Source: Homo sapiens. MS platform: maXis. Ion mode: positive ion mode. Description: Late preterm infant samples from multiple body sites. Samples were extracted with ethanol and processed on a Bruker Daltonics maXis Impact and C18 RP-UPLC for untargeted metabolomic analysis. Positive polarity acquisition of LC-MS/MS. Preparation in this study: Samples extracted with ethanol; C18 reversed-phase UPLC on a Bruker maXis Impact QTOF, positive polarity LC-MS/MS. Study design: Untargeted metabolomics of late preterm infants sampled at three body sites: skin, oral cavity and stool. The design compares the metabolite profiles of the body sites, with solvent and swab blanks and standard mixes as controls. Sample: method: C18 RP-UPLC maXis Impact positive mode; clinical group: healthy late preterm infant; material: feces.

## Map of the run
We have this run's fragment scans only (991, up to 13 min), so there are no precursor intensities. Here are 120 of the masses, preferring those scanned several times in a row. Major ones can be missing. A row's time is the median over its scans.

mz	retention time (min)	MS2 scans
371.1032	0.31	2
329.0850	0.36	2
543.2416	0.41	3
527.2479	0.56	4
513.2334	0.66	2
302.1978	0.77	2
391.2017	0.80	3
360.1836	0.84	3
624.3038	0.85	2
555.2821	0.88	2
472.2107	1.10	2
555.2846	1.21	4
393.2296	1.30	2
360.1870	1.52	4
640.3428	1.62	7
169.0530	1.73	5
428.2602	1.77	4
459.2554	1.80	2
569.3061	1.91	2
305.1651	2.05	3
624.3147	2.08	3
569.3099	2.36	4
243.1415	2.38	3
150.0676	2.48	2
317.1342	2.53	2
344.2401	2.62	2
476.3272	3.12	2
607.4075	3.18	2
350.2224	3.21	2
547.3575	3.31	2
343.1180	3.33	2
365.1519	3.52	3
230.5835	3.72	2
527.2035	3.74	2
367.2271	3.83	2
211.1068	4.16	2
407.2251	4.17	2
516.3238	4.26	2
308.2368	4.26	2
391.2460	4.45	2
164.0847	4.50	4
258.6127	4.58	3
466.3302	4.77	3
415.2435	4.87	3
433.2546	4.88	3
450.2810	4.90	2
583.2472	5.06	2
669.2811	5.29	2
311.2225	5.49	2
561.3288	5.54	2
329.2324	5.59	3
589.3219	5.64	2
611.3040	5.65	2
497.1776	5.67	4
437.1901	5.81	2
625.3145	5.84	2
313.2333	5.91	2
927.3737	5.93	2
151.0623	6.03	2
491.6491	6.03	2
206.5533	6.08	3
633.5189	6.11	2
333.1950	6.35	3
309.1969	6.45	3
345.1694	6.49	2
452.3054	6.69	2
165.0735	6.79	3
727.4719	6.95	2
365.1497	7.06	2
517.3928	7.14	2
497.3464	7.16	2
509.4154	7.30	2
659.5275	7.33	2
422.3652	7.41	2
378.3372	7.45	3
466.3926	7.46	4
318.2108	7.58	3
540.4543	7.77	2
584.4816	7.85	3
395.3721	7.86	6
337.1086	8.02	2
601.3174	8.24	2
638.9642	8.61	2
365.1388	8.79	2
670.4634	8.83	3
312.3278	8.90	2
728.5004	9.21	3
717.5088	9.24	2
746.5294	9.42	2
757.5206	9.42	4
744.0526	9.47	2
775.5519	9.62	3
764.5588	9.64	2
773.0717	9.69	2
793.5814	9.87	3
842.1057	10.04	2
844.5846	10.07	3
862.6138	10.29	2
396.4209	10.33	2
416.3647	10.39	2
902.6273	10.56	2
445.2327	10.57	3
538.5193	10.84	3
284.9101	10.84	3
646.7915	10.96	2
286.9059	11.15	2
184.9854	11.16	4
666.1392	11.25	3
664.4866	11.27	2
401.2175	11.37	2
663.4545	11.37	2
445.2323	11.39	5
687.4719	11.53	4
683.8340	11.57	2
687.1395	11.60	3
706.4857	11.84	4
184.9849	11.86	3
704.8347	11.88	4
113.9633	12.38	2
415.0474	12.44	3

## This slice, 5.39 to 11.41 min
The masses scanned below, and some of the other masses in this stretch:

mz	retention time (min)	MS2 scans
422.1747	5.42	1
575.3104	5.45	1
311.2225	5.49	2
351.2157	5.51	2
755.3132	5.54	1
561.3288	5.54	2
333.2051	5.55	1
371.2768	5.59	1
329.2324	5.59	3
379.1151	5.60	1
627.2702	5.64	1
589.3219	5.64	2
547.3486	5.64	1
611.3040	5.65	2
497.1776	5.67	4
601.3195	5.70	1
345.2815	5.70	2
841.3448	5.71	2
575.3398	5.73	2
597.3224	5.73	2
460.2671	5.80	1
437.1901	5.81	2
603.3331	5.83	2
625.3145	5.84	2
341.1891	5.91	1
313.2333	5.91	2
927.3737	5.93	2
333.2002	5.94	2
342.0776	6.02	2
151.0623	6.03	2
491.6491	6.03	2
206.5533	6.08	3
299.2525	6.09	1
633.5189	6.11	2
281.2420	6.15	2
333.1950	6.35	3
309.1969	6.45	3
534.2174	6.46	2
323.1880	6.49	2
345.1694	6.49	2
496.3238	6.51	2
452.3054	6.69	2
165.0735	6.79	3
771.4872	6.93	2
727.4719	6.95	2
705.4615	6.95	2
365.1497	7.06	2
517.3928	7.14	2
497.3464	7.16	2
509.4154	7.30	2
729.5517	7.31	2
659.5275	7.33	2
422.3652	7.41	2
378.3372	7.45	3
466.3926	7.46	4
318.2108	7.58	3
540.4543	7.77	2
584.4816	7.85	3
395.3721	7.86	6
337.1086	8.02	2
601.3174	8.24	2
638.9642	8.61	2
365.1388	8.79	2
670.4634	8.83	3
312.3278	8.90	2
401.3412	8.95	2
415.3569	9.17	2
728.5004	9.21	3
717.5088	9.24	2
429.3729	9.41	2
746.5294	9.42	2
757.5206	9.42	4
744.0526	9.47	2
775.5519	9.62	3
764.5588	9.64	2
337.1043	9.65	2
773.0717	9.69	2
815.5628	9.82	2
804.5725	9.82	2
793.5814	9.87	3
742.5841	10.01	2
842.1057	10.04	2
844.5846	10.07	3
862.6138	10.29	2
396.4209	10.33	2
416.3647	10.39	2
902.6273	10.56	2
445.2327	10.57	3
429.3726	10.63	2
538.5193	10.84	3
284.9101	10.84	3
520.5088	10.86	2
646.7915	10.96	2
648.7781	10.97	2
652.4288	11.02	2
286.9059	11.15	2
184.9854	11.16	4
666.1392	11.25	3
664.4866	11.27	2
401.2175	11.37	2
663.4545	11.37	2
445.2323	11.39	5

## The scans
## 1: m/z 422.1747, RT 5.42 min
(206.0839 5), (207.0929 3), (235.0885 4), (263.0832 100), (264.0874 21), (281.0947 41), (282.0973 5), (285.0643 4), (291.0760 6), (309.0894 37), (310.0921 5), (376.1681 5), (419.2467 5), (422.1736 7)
Ion C23H24N3O5+, likely [M+H]+ of C23H23N3O5; structure open. A better scan would help confirm this.
Chance of each structure for C23H23N3O5 [M+H]+:
  0.09 CC(C)CC(NC(=O)c1cc2c([nH]c3ccccc32)c(-c2ccc(CO)o2)n1)C(=O)O (in silico)
  0.07 CCC(C)C(NC(=O)c1cc2c([nH]c3ccccc32)c(-c2ccc(CO)o2)n1)C(=O)O (in silico)
  0.84 not listed
Assigned peaks:
  291.0760: C17H11N2O3+
  376.1681: C22H22N3O3+ loss of CH2O2
  422.1736: C23H24N3O5+ (precursor)

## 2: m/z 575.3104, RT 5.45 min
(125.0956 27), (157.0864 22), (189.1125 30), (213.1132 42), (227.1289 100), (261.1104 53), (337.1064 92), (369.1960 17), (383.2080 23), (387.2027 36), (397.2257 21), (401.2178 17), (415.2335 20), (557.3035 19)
Best ion formula, uncertain: C28H47O12+.
Assigned peaks:
  125.0956: C8H13O+
  157.0864: C8H13O3+
  189.1125: C9H17O4+
  213.1132: C11H17O4+
  227.1289: C12H19O4+
  261.1104: C15H17O4+
  383.2080: C20H31O7+
  387.2027: C19H31O8+
  397.2257: C21H33O7+
  401.2178: C20H33O8+
  415.2335: C21H35O8+

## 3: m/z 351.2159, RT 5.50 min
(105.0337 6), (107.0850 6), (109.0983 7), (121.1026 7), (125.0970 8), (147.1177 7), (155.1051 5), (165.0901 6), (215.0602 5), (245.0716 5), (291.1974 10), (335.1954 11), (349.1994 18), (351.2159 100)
Best ion formula, uncertain: C20H31O5+.
Assigned peaks:
  105.0337: C7H5O+
  107.0850: C8H11+
  121.1026: C9H13+
  125.0970: C8H13O+
  147.1177: C11H15+
  155.1051: C9H15O2+
  165.0901: C10H13O2+
  291.1974: C18H27O3+ loss of C2H4O2
  351.2159: C20H31O5+ (precursor)

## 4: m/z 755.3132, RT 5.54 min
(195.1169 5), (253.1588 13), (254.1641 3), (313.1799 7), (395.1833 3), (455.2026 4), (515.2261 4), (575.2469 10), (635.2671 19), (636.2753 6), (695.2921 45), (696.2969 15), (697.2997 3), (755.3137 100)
Best ion formula, uncertain: C34H52NaO17+.
Assigned peaks:
  455.2026: C24H32NaO7+
  575.2469: C28H40NaO11+
  755.3137: C34H52NaO17+ (precursor)

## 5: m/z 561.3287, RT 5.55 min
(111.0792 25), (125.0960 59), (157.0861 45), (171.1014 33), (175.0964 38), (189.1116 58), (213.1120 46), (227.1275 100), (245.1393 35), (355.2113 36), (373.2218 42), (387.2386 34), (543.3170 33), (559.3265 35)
Best ion formula, uncertain: C28H49O11+.
Assigned peaks:
  111.0792: C7H11O+
  125.0960: C8H13O+
  157.0861: C8H13O3+
  171.1014: C9H15O3+
  175.0964: C8H15O4+
  189.1116: C9H17O4+
  213.1120: C11H17O4+
  227.1275: C12H19O4+
  245.1393: C12H21O5+
  355.2113: C19H31O6+
  373.2218: C19H33O7+
  387.2386: C20H35O7+
  543.3170: C28H47O10+ loss of H2O

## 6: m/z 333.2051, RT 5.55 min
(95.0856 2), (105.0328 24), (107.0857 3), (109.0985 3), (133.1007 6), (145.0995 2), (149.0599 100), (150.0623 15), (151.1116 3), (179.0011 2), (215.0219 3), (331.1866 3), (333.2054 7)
Best ion formula, uncertain: C20H29O4+. A better scan would help confirm this.
Assigned peaks:
  105.0328: C7H5O+
  133.1007: C10H13+
  149.0599: C9H9O2+
  333.2054: C20H29O4+ (precursor)

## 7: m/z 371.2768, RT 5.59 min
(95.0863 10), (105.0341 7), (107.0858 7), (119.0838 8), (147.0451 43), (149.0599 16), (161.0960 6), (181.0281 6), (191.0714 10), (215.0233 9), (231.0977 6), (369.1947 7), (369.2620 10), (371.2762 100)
Best ion formula, uncertain: C21H39O5+. A better scan would help confirm this.
Assigned peaks:
  95.0863: C7H11+
  105.0341: C7H5O+
  107.0858: C8H11+
  147.0451: C9H7O2+
  149.0599: C9H9O2+
  161.0960: C11H13O+
  371.2762: C21H39O5+ (precursor)

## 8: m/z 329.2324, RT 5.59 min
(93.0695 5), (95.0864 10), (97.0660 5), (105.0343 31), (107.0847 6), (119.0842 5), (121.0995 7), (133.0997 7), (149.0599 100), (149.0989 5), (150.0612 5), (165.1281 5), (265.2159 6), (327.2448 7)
The ion is C18H33O5+. This ion alone may not settle the call.
Assigned peaks:
  93.0695: C7H9+
  95.0864: C7H11+
  97.0660: C6H9O+
  105.0343: C7H5O+
  107.0847: C8H11+
  119.0842: C9H11+
  133.0997: C10H13+
  149.0599: C9H9O2+
  165.1281: C11H17O+
  265.2159: C17H29O2+ loss of CH2O2 + H2O

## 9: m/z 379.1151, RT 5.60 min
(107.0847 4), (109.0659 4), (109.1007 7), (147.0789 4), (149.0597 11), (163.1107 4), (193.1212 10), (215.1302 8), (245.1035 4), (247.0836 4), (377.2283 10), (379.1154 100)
Best ion formula, uncertain: C20H20NaO6+. A better scan would help confirm this.

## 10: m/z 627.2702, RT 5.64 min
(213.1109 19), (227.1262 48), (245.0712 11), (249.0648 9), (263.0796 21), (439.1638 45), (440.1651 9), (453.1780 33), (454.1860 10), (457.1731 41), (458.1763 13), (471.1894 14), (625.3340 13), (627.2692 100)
Best ion formula, uncertain: C36H39N2O8+. This ion alone may not settle the call.
Assigned peaks:
  245.0712: C16H9N2O+
  249.0648: C15H9N2O2+
  439.1638: C27H23N2O4+
  453.1780: C28H25N2O4+
  454.1860: C25H28NO7+
  457.1731: C27H25N2O5+
  471.1894: C28H27N2O5+
  627.2692: C36H39N2O8+ (precursor)

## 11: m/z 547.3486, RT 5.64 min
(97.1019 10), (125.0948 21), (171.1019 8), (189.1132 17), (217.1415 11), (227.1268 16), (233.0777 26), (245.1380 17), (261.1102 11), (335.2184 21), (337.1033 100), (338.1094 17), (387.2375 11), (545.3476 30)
Best ion formula, uncertain: C28H51O10+. A better scan would help confirm this.

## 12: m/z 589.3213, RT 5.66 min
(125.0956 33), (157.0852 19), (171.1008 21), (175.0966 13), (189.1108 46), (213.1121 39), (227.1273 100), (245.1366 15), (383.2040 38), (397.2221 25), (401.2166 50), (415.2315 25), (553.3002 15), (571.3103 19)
Best ion formula, uncertain: C29H49O12+.
Assigned peaks:
  125.0956: C8H13O+
  157.0852: C8H13O3+
  171.1008: C9H15O3+
  175.0966: C8H15O4+
  189.1108: C9H17O4+
  213.1121: C11H17O4+
  227.1273: C12H19O4+
  245.1366: C12H21O5+
  383.2040: C20H31O7+
  397.2221: C21H33O7+
  401.2166: C20H33O8+
  415.2315: C21H35O8+
  553.3002: C29H45O10+ loss of 2 H2O
  571.3103: C29H47O11+ loss of H2O

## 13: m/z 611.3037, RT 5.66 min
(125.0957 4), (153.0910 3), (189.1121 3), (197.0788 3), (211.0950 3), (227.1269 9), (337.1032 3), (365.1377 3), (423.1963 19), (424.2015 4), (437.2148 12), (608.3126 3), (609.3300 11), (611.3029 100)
Best ion formula, uncertain: C29H48NaO12+.
Assigned peaks:
  153.0910: C9H13O2+
  189.1121: C9H17O4+
  197.0788: C8H14NaO4+
  423.1963: C20H32NaO8+
  611.3029: C29H48NaO12+ (precursor)

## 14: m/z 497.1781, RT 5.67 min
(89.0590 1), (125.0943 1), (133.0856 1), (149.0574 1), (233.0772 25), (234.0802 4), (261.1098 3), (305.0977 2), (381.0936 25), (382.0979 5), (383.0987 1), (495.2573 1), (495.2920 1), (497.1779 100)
Ion C25H30NaO9+, likely [M+Na]+ of C25H30O9; structure open. Class: Benzene and substituted derivatives.
Assigned peaks:
  89.0590: C4H9O2+
  125.0943: C6H14NaO+
  233.0772: C11H14NaO4+
  305.0977: C14H18NaO6+
  381.0936: C19H18NaO7+
  497.1779: C25H30NaO9+ (precursor)

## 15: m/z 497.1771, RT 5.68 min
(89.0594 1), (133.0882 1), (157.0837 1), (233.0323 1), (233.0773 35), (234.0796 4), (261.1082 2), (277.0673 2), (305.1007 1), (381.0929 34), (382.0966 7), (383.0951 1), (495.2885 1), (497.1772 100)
Ion C25H30NaO9+, likely [M+Na]+ of C25H30O9; structure open. Class: Benzene and substituted derivatives.
Assigned peaks:
  233.0773: C11H14NaO4+
  261.1082: C13H18NaO4+
  277.0673: C12H14NaO6+
  381.0929: C19H18NaO7+
  497.1772: C25H30NaO9+ (precursor)

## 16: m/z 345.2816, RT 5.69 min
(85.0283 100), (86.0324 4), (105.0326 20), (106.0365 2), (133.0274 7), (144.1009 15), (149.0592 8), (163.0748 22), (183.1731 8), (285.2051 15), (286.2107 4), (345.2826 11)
Best ion formula, uncertain: C19H38NO4+. What was isolated is the M+1 isotope of that ion.

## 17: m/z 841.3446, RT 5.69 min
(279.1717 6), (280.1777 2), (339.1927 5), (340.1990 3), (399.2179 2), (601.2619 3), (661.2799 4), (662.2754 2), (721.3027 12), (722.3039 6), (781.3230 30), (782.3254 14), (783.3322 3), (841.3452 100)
Mass differences fit C2H4O2 to 781.3230, C6H12O6 to 661.2799.

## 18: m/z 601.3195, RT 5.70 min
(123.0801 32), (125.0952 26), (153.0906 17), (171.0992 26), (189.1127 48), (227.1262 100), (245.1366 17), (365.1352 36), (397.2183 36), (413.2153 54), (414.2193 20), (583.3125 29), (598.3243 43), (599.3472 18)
Ion C30H49O12+, likely [M+H]+ of C30H48O12; structure open. A better scan would help confirm this.
Assigned peaks:
  123.0801: C8H11O+
  125.0952: C8H13O+
  153.0906: C9H13O2+
  189.1127: C9H17O4+
  227.1262: C12H19O4+
  245.1366: C12H21O5+
  397.2183: C21H33O7+
  413.2153: C21H33O8+
  583.3125: C30H47O11+ loss of H2O

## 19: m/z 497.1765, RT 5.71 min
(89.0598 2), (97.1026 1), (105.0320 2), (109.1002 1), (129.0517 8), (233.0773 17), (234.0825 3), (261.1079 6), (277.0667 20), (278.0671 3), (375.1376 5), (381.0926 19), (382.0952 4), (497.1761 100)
Ion C25H30NaO9+, likely [M+Na]+ of C25H30O9; structure open. Class: Benzene and substituted derivatives.
Assigned peaks:
  89.0598: C4H9O2+
  97.1026: C7H13+
  129.0517: C4H10NaO3+
  233.0773: C11H14NaO4+
  261.1079: C13H18NaO4+
  277.0667: C12H14NaO6+
  375.1376: C18H24NaO7+
  381.0926: C19H18NaO7+
  497.1761: C25H30NaO9+ (precursor)

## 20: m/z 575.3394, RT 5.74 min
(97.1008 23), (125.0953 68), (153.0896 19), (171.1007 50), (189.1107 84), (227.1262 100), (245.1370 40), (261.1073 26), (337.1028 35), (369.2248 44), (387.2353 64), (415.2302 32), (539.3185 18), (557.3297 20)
Best ion formula, uncertain: C29H51O11+.
Assigned peaks:
  97.1008: C7H13+
  125.0953: C8H13O+
  153.0896: C9H13O2+
  171.1007: C9H15O3+
  189.1107: C9H17O4+
  227.1262: C12H19O4+
  245.1370: C12H21O5+
  369.2248: C20H33O6+
  387.2353: C20H35O7+
  415.2302: C21H35O8+
  539.3185: C29H47O9+ loss of 2 H2O
  557.3297: C29H49O10+ loss of H2O

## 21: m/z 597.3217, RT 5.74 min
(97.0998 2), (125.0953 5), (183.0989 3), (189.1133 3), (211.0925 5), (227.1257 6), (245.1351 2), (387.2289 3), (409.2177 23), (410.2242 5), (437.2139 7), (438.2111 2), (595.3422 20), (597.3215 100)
Best ion formula, uncertain: C29H50NaO11+.
Assigned peaks:
  97.0998: C7H13+
  183.0989: C8H16NaO3+
  189.1133: C9H17O4+
  211.0925: C9H16NaO4+
  409.2177: C20H34NaO7+
  437.2139: C21H34NaO8+
  597.3215: C29H50NaO11+ (precursor)

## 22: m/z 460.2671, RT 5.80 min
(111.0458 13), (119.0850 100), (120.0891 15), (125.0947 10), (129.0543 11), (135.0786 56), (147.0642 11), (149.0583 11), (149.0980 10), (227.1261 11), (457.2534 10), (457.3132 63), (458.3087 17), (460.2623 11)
Best ion formula, uncertain: C26H38NO6+. A better scan would help confirm this.

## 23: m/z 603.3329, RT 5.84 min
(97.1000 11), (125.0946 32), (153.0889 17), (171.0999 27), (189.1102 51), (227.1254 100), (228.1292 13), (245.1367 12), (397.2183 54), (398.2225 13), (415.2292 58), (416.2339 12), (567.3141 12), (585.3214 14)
The ion is C30H51O12+. This ion alone may not settle the call.
Assigned peaks:
  97.1000: C7H13+
  125.0946: C8H13O+
  171.0999: C9H15O3+
  245.1367: C12H21O5+
  397.2183: C21H33O7+
  415.2292: C21H35O8+
  567.3141: C30H47O10+ loss of 2 H2O
  585.3214: C30H49O11+ loss of H2O

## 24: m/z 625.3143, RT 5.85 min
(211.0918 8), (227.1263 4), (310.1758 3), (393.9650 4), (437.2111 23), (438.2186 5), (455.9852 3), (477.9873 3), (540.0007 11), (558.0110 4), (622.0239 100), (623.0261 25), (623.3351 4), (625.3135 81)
Best ion formula, uncertain: C30H50NaO12+. A better scan would help confirm this. Much of the strong signal is not assigned to this ion.

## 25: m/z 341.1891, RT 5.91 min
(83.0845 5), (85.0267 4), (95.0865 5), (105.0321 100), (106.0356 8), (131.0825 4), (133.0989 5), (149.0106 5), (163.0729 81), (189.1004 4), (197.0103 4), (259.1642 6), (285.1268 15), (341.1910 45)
Mass differences fit C4H8 to 285.1268. Low-mass fragments fit 83.0845 C6H11+.

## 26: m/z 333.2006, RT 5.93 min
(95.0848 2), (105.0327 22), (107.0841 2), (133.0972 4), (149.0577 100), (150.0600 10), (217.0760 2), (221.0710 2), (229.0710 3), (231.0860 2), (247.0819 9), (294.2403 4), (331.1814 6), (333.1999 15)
Best ion formula, uncertain: C18H30NaO4+. This ion alone may not settle the call.
Assigned peaks:
  149.0577: C7H10NaO2+

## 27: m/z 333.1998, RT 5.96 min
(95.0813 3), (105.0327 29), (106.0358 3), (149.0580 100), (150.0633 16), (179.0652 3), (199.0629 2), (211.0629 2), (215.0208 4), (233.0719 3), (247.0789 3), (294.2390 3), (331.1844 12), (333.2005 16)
The ion is C18H30NaO4+. This ion alone may not settle the call.
Assigned peaks:
  149.0580: C7H10NaO2+
  333.2005: C18H30NaO4+ (precursor)

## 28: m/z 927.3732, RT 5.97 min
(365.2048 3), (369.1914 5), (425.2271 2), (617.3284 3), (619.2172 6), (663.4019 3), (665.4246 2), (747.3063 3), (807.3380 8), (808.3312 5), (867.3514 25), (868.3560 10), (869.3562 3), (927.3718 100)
Mass differences fit C2H4O2 to 867.3514, C6H12O6 to 747.3063.

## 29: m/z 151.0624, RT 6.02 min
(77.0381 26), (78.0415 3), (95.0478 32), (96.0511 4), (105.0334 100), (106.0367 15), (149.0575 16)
Ion C6H7N4O+, likely [M+H]+ of C6H6N4O; structure open. A better scan would help confirm this.

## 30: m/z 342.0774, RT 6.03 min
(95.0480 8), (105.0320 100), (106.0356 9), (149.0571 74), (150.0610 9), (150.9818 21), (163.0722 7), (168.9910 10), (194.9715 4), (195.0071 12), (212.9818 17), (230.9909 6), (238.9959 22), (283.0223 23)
Likely calcium adduct ion: CaC17H19N2OCl+.

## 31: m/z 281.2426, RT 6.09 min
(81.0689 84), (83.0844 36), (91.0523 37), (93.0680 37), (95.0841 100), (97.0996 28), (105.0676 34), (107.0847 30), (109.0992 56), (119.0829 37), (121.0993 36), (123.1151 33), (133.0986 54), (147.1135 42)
Low-mass fragments fit 97.0996 C7H13+.

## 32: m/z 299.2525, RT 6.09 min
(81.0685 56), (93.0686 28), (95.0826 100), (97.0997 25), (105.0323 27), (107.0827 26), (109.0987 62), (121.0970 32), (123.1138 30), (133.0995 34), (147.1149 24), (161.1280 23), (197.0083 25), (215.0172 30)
Low-mass fragments fit 97.0997 C7H13+.

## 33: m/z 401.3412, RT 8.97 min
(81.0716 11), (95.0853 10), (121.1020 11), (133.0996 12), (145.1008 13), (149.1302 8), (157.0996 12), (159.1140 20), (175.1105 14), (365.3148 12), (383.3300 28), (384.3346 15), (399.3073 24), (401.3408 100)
The ion is C27H45O2+. Class: Steroids and steroid derivatives.
Chance of each structure for C27H44O2 [M+H]+:
  0.26 7-Oxocholesterol, CC(C)CCCC(C)C1CCC2C3C(=O)C=C4CC(O)CCC4(C)C3CCC12C
  0.10 alfacalcidol, C=C1C(=CC=C2CCCC3(C)C2CCC3C(C)CCCC(C)C)CC(O)CC1O
  0.04 cholesta-5,7-dien-3beta,24S-diol, CC(C)C(O)CCC(C)C1CCC2C3=CC=C4CC(O)CCC4(C)C3CCC21C
  0.60 not listed
Assigned peaks:
  81.0716: C6H9+
  95.0853: C7H11+
  121.1020: C9H13+
  133.0996: C10H13+
  145.1008: C11H13+
  157.0996: C12H13+
  175.1105: C12H15O+
  383.3300: C27H43O+ loss of H2O
  401.3408: C27H45O2+ (precursor)

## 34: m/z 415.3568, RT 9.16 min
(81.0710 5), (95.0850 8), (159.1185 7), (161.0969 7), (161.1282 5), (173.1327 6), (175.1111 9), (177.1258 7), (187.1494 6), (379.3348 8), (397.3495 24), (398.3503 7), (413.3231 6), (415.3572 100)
The ion is C28H47O2+. Class: Steroids and steroid derivatives.
Chance of each structure for C28H46O2 [M+H]+:
  0.18 C=C1C(=CC=C2CCCC3(C)C2CCC3C(C)CCC(C)C(C)C)CC(O)CC1O
  0.10 CCC(CCCC1CCC2C3C(=O)C=C4CC(O)CCC4(C)C3CCC12C)C(C)C
  0.08 7-Ketocampesterol, CC(C)C(C)CCC(C)C1CCC2C3C(=O)C=C4CC(O)CCC4(C)C3CCC12C
  0.08 CC(CCCC(C)(C)C)C1CCC2C3C(=O)C=C4CC(O)CCC4(C)C3CCC12C
  0.05 24-methylenecholest-4-ene-3beta,6beta-diol, C=C(CCC(C)C1CCC2C3CC(O)C4=CC(O)CCC4(C)C3CCC12C)C(C)C
  0.51 not listed
Assigned peaks:
  81.0710: C6H9+
  95.0850: C7H11+
  159.1185: C12H15+
  161.0969: C11H13O+
  173.1327: C13H17+
  175.1111: C12H15O+
  177.1258: C12H17O+
  187.1494: C14H19+
  379.3348: C28H43+ loss of 2 H2O
  397.3495: C28H45O+ loss of H2O
  415.3572: C28H47O2+ (precursor)

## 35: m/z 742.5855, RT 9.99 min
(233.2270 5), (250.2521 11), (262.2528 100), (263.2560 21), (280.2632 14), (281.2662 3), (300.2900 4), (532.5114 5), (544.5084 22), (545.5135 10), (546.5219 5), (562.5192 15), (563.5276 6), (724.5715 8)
Ion C42H80NO9+, likely [M+H]+ of C42H79NO9; structure open. Class: Sphingolipids.
Assigned peaks:
  233.2270: C17H29+
  250.2521: C17H32N+
  262.2528: C18H32N+
  280.2632: C18H34NO+
  300.2900: C18H38NO2+
  532.5114: C35H66NO2+
  544.5084: C36H66NO2+
  546.5219: C36H68NO2+
  562.5192: C36H68NO3+
  724.5715: C42H78NO8+ loss of H2O

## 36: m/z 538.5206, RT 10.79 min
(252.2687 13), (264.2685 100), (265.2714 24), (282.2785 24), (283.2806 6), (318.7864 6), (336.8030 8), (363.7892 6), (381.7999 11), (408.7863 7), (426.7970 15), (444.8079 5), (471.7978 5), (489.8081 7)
The fragments point to ceramide: Cer 18:1;O2/16:0, C34H67NO3, [M+H]+. Double-bond positions are not determined.
Assigned peaks:
  252.2687: C17H34N+
  264.2685: C18H34N+
  282.2785: C18H36NO+

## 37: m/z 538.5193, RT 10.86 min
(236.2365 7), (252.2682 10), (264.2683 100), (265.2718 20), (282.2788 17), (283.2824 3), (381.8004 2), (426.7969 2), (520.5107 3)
[M+H]+ of Cer 18:1;O2/16:0, C34H67NO3 (rule-based lipid annotation). Double-bond positions are not determined.
Assigned peaks:
  236.2365: C16H30N+
  252.2682: C17H34N+
  264.2683: C18H34N+
  282.2788: C18H36NO+

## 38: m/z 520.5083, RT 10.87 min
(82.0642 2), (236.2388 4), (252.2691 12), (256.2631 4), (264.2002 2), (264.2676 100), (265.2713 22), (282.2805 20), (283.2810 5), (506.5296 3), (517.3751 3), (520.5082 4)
Appears at about the same time as scan 36, and the two masses fit one molecule, C34H67NO3, as [M+H]+ there and [M+H-H2O]+ here. ceramide; Cer 18:1;O2/16:0; C34H67NO3; [M+H-H2O]+. Double-bond positions are not determined.
Assigned peaks:
  236.2388: C16H30N+
  252.2691: C17H34N+
  256.2631: C16H34NO+
  264.2676: C18H34N+
  282.2805: C18H36NO+
  520.5082: C34H66NO2+ (precursor)

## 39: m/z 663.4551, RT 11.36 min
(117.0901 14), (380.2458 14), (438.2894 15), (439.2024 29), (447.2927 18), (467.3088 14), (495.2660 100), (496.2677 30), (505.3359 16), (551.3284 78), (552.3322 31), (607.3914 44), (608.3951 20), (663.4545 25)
[M+H]+ of C42H63O4P. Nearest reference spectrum Tris(2,4-di-tert-butylphenyl)phosphate, CC(C)(C)c1ccc(OP(=O)(Oc2ccc(C(C)(C)C)cc2C(C)(C)C)Oc2ccc(C(C)(C)C)cc2C(C)(C)C)c(C(C)(C)C)c1; the fit is partial, so an isomer is as likely. Belongs to Organic acids and derivatives > Organic phosphoric acids and derivatives.
Assigned peaks:
  439.2024: C26H32O4P+
  495.2660: C30H40O4P+
  551.3284: C34H48O4P+
  607.3914: C38H56O4P+ loss of C4H8
  663.4545: C42H64O4P+ (precursor)

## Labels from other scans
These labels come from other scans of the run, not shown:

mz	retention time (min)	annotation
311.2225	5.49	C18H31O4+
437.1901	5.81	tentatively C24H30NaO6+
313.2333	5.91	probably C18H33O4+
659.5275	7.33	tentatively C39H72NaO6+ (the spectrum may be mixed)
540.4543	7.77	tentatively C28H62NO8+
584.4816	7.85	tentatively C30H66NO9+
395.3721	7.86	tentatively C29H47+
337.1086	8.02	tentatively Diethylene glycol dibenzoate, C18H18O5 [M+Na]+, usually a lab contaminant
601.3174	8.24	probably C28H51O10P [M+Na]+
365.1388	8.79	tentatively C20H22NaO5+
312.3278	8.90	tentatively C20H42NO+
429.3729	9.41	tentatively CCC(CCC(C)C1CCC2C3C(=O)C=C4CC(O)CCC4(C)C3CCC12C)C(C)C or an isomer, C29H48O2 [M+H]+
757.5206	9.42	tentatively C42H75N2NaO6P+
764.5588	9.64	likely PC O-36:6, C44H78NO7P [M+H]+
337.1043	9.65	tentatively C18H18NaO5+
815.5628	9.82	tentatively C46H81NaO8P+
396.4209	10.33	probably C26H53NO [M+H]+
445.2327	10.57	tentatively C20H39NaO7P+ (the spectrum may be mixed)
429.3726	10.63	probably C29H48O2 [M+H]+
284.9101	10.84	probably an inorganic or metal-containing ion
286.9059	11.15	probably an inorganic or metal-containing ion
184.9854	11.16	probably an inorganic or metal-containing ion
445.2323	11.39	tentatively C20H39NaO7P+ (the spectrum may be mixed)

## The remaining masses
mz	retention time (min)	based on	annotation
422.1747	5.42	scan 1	probably C23H23N3O5 [M+H]+
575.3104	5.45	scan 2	tentatively C28H47O12+
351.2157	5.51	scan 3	tentatively C20H31O5+
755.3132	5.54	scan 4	tentatively C34H52NaO17+
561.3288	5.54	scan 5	tentatively C28H49O11+
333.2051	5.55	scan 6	tentatively C20H29O4+
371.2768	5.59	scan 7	tentatively C21H39O5+
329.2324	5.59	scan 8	probably C18H33O5+
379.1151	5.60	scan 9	tentatively C20H20NaO6+
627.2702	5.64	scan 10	tentatively C36H39N2O8+
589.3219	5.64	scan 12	tentatively C29H49O12+
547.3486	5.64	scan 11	tentatively C28H51O10+
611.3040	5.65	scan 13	tentatively C29H48NaO12+
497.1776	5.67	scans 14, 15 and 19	probably C25H30O9 [M+Na]+
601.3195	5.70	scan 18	probably C30H48O12 [M+H]+
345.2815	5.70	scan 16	perhaps an isotope peak of C19H38NO4+
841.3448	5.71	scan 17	unknown
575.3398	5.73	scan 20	tentatively C29H51O11+
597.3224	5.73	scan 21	tentatively C29H50NaO11+
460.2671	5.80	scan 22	tentatively C26H38NO6+
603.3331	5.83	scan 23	probably C30H51O12+
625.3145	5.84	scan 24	tentatively C30H50NaO12+ (the spectrum may be mixed)
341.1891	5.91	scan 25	unknown
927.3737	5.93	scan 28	unknown
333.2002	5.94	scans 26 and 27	tentatively C18H30NaO4+
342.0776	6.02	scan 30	probably a calcium adduct ion
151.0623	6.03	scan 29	probably C6H6N4O [M+H]+
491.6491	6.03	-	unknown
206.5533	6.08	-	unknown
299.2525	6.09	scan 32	unknown
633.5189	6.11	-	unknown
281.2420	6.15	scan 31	unknown
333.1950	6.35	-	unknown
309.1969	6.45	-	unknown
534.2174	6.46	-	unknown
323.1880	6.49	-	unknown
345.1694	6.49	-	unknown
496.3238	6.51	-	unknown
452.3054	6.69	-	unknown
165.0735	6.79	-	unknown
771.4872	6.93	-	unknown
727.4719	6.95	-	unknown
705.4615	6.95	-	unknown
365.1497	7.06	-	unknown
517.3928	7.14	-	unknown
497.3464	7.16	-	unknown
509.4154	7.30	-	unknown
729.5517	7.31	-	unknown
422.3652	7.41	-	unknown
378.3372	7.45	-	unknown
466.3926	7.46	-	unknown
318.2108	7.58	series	probably a PEG-type polymer or detergent, in a series with steps of C2H4O
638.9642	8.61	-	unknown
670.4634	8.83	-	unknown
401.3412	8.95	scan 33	C27H45O2+
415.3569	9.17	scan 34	C28H47O2+
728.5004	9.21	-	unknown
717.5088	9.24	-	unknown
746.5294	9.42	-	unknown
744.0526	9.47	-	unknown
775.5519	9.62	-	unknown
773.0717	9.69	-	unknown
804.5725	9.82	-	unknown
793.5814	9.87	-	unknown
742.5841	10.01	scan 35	probably C42H79NO9 [M+H]+
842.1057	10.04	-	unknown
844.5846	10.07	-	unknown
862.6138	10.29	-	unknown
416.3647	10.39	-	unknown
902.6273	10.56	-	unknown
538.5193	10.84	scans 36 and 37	Cer 18:1;O2/16:0, C34H67NO3 [M+H]+
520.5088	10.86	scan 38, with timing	probably [M+H-H2O]+ of the molecule that gives 538.5193 (Cer 18:1;O2/16:0)
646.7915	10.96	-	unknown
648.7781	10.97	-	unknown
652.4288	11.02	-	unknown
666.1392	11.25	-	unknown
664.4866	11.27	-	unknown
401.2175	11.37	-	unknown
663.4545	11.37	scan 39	tentatively Tris(2,4-di-tert-butylphenyl)phosphate or an isomer, C42H63O4P [M+H]+, usually a lab contaminant

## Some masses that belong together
- At 10.84 min, 2 masses probably come from one molecule, Cer 18:1;O2/16:0 (C34H67NO3): 538.5193 [M+H]+ and 520.5088 [M+H-H2O]+.